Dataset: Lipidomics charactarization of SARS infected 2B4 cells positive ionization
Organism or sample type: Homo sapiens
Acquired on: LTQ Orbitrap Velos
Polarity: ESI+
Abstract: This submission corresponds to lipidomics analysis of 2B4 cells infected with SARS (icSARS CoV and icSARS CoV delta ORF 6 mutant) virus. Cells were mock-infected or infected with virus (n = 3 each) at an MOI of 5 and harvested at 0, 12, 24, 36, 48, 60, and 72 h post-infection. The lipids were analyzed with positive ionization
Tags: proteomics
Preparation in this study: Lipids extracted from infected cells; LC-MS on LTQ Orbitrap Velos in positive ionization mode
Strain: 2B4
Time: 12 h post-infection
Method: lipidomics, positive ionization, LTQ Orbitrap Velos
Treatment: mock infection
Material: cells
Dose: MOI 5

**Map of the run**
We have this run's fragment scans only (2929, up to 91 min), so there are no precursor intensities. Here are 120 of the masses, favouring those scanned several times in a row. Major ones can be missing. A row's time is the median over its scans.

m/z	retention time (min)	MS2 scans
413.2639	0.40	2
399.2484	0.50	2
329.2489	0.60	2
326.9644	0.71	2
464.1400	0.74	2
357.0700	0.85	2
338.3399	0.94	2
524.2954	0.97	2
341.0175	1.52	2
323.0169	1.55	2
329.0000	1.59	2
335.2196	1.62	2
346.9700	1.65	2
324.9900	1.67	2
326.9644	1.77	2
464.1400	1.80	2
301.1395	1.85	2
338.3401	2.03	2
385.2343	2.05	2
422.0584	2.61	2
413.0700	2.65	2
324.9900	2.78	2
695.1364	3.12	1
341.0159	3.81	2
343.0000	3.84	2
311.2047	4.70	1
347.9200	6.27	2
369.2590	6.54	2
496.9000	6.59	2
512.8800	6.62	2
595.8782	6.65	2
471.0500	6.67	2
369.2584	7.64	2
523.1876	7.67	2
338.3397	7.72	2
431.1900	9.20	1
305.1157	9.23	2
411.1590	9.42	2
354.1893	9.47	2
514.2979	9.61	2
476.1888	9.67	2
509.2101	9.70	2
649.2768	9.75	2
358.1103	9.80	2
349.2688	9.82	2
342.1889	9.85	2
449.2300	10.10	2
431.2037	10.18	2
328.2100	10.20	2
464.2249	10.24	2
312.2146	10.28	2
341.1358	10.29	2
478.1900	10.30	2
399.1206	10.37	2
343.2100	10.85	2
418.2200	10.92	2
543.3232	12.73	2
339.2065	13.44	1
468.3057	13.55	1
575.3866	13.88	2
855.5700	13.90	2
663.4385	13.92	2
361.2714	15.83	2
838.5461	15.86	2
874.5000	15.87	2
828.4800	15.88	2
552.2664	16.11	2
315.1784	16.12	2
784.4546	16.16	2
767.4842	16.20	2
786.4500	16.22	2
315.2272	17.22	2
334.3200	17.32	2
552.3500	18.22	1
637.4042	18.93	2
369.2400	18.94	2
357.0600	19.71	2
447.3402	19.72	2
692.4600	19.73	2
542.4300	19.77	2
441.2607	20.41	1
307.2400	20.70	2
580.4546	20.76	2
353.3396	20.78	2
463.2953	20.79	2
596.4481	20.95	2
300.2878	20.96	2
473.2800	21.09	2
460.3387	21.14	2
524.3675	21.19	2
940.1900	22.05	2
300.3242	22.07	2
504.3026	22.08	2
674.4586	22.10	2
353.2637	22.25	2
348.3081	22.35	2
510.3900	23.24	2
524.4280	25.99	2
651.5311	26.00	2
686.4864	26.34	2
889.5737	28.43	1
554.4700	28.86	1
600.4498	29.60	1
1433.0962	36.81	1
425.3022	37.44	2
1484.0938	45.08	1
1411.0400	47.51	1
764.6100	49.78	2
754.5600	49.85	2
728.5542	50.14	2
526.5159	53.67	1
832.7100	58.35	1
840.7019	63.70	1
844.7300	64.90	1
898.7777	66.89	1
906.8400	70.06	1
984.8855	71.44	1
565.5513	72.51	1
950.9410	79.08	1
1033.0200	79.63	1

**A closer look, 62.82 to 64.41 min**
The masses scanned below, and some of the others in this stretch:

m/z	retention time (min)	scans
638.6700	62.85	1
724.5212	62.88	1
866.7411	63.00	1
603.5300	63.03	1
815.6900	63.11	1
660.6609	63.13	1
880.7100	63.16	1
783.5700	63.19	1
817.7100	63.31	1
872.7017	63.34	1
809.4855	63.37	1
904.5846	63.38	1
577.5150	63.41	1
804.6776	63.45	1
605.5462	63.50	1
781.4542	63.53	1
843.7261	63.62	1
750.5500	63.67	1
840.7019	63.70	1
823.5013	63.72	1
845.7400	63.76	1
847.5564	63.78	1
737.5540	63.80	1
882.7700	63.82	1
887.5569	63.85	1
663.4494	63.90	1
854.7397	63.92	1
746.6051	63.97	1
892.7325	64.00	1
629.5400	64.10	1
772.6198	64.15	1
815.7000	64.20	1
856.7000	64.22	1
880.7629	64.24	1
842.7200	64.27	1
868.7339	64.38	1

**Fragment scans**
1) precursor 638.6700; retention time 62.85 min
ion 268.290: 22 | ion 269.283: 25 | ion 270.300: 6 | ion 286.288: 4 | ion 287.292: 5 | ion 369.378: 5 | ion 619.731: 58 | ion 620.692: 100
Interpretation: Reads as inorganic or metal-containing ion. A better scan would help confirm this. (p = 0.73)

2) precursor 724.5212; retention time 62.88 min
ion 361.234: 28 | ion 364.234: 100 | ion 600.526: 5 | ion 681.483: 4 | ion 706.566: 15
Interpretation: Tentative composition C41H75NO7P+. A better scan would help confirm this.

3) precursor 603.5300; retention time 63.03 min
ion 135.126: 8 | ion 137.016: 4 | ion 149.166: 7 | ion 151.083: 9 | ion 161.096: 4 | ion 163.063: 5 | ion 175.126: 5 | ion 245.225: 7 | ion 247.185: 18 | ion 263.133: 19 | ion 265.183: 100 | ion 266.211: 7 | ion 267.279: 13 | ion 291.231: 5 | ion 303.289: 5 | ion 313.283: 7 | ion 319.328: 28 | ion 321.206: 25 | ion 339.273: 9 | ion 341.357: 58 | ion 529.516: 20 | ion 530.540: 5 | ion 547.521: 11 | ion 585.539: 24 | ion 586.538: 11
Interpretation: The ion is C39H71O4+. A better scan would help confirm this.

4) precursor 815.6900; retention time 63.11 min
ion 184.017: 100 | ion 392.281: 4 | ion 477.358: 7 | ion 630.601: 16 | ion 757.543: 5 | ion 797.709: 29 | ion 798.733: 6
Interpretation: Tentative composition C47H96N2O6P+. A better scan would help confirm this.

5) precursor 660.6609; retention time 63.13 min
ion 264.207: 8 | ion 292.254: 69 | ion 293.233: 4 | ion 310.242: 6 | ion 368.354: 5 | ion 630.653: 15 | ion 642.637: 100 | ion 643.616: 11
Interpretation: Tentative composition C44H86NO2+. A better scan would help confirm this.

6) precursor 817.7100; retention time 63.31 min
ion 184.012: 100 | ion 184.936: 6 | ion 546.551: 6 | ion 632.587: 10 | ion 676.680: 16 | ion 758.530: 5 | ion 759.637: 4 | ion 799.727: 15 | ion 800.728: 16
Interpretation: Likely formula C47H97N2O6P ([M+H]+, ion C47H98N2O6P+). A better scan would help confirm this. (p = 0.83).
Annotated peaks: m/z 759.637 C43H88N2O6P+ loss of C4H10

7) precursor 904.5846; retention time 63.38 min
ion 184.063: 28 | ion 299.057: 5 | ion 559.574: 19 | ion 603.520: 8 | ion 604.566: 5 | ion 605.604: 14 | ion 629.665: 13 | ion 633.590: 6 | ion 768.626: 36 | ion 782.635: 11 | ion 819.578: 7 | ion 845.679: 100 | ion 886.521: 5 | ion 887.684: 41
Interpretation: Tentative composition C47H87NO13P+.

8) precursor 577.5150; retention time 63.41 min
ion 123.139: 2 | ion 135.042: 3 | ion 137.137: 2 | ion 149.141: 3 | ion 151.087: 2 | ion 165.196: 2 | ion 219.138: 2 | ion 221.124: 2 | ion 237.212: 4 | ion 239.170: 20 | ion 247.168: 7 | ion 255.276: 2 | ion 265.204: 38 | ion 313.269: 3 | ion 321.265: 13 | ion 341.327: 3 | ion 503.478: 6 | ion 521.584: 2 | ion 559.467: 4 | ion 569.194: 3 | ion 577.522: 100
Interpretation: Tentative composition C37H69O4+. A better scan would help confirm this.

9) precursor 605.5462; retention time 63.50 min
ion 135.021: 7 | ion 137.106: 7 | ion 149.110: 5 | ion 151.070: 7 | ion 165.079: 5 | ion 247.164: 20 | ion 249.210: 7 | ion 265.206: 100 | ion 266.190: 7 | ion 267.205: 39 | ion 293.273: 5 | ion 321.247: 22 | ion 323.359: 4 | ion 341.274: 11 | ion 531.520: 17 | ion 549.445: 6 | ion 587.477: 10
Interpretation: Tentative composition C39H73O4+. A better scan would help confirm this.

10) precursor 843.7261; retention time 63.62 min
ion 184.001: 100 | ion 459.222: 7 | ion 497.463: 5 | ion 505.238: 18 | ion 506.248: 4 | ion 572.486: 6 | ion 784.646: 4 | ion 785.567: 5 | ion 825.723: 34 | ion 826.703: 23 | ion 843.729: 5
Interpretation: Tentative composition C49H100N2O6P+. A better scan would help confirm this.

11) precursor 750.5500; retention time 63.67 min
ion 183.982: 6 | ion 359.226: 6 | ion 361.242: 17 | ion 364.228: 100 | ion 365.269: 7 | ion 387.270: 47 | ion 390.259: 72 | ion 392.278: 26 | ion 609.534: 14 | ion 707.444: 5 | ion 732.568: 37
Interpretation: Precursor loses C2H8NO4P to 609.534. Ranked ion formulas (unconfirmed): C43H76NO9+, score 0.10. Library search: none.

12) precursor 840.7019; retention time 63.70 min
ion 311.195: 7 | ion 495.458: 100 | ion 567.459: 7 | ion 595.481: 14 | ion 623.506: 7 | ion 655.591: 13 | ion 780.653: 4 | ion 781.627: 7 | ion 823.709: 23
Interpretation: Tentative composition C53H94NO6+. A better scan would help confirm this. (p = 0.70).
Annotated peaks: m/z 781.627 C50H85O6+ loss of C3H9N | m/z 780.653 C50H86NO5+ loss of C3H8O | m/z 655.591 C40H79O6+ | m/z 623.506 C41H67O4+ | m/z 567.459 C34H63O6+ | m/z 495.458 C35H59O+

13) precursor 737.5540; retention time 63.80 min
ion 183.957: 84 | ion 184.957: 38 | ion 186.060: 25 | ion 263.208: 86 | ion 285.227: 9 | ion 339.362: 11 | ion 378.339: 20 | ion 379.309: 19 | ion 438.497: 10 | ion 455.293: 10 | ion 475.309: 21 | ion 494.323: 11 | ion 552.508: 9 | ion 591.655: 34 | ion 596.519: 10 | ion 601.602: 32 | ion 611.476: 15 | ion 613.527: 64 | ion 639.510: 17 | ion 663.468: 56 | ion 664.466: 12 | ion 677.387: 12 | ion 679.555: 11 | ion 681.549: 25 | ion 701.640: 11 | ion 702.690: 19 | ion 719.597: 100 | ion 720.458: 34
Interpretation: Tentative composition C42H78N2O6P+. A better scan would help confirm this. (p = 0.76).
Annotated peaks: m/z 681.549 C41H78O5P+ loss of CN2O | m/z 664.466 C38H67NO6P+ loss of C4H11N | m/z 663.468 C39H68O6P+ loss of C3H10N2 | m/z 611.476 C36H68O5P+ | m/z 601.602 C40H77N2O+ | m/z 552.508 C38H66NO+ | m/z 455.293 C25H44O5P+ | m/z 438.497 C30H64N+ | m/z 339.362 C23H47O+

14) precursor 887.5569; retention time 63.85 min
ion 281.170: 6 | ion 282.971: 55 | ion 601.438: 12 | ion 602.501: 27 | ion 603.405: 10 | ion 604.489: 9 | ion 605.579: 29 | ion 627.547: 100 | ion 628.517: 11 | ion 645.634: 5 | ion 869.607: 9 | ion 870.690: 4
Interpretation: Likely formula C45H85O13P ([M+Na]+, ion C45H85NaO13P+). (p = 0.82) Likely class: Glycerophospholipids. A better scan would help confirm this.

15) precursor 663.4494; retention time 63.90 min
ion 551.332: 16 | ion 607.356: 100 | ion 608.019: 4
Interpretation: The ion is C42H64O4P+. A better scan would help confirm this. Some main peaks are unassigned, so the spectrum may be mixed.

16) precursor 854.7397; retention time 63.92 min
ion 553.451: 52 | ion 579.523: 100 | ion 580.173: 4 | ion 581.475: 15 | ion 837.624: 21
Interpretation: The ion is C51H100NO8+. (p = 0.95). Likely class: Glycerolipids. A better scan would help confirm this.
Annotated peaks: m/z 581.475 C35H65O6+

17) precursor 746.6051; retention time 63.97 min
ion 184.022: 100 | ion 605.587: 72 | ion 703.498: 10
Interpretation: Precursor loses C2H8NO4P to 605.587. Ranked ion formulas (unconfirmed): C42H85NO7P+, score 0.36. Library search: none.

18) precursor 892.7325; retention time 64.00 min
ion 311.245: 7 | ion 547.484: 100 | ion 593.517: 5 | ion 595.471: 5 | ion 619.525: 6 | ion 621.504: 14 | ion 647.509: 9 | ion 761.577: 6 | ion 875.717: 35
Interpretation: Likely formula C57H94O6 ([M+NH4]+, ion C57H98NO6+). (p = 0.83). Likely class: Glycerolipids. A better scan would help confirm this.
Annotated peaks: m/z 875.717 C57H95O6+ loss of NH3 | m/z 621.504 C38H69O6+ | m/z 619.525 C39H71O5+ | m/z 595.471 C39H63O4+ | m/z 593.517 C37H69O5+ | m/z 547.484 C39H63O+

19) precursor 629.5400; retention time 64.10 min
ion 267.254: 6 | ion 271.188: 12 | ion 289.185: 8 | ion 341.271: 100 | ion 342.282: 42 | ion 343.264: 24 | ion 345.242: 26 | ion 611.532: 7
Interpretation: Tentative composition C41H73O4+. A better scan would help confirm this. (p = 0.69).
Annotated peaks: m/z 611.532 C41H71O3+ loss of H2O | m/z 345.242 C22H33O3+ | m/z 343.264 C23H35O2+ | m/z 341.271 C20H37O4+ | m/z 271.188 C15H27O4+

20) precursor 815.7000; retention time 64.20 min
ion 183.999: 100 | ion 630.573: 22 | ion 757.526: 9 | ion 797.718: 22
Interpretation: Probably SM 42:1;O2, C47H95N2O6P, as [M+H]+. (p = 0.78).
Annotated peaks: m/z 183.999 C3H7NO6P+

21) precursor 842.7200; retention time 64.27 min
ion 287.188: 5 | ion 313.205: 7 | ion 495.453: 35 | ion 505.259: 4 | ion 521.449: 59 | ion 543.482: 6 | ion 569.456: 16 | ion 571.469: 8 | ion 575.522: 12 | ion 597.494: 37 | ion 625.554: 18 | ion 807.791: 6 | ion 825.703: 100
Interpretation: Tentative composition C53H96NO6+. (p = 0.84). Likely class: Glycerolipids.
Annotated peaks: m/z 625.554 C42H73O3+ | m/z 575.522 C34H71O6+ | m/z 571.469 C37H63O4+ | m/z 569.456 C37H61O4+ | m/z 521.449 C33H61O4+ | m/z 495.453 C35H59O+

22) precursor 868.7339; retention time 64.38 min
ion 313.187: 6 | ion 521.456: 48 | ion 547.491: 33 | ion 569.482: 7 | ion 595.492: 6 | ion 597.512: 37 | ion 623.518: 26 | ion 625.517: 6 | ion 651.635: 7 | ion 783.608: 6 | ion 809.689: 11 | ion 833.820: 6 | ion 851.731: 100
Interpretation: Tentative composition C55H98NO6+. (p = 0.83).
Annotated peaks: m/z 651.635 C46H83O+ | m/z 625.517 C41H69O4+ | m/z 623.518 C38H71O6+ | m/z 597.512 C36H69O6+ | m/z 595.492 C36H67O6+ | m/z 521.456 C33H61O4+

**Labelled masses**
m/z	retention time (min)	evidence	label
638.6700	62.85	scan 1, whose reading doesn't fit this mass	unknown
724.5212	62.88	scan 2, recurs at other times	tentatively C41H75NO7P+ (perhaps background, or a peak's tail)
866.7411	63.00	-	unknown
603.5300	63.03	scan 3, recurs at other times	probably C39H71O4+ (perhaps background, or a peak's tail)
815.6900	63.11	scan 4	tentatively C47H96N2O6P+
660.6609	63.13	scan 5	tentatively C44H86NO2+
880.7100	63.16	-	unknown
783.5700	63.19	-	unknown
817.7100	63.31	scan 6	probably C47H97N2O6P [M+H]+
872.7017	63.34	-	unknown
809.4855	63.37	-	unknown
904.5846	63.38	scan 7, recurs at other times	tentatively C47H87NO13P+ (perhaps background, or a peak's tail)
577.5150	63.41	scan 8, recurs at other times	tentatively C37H69O4+ (perhaps background, or a peak's tail)
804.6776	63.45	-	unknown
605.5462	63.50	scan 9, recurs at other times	tentatively C39H73O4+ (perhaps background, or a peak's tail)
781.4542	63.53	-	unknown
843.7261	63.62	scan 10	tentatively C49H100N2O6P+
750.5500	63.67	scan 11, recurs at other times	unknown (perhaps background, or a peak's tail)
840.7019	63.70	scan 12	tentatively C53H94NO6+
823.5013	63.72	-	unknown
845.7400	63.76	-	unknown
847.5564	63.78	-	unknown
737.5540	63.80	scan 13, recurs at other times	tentatively C42H78N2O6P+ (perhaps background, or a peak's tail)
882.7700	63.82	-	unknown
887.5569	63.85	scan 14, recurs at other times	probably C45H85O13P [M+Na]+ (perhaps background, or a peak's tail)
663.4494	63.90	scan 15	probably C42H64O4P+ (the spectrum may be mixed)
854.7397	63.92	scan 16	probably C51H100NO8+
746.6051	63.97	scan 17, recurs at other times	unknown (perhaps background, or a peak's tail)
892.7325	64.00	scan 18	probably C57H94O6 [M+NH4]+
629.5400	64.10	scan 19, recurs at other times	tentatively C41H73O4+ (perhaps background, or a peak's tail)
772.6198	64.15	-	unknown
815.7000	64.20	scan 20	likely SM 42:1;O2, C47H95N2O6P [M+H]+
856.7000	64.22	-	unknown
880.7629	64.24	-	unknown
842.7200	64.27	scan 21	tentatively C53H96NO6+
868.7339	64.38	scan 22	tentatively C55H98NO6+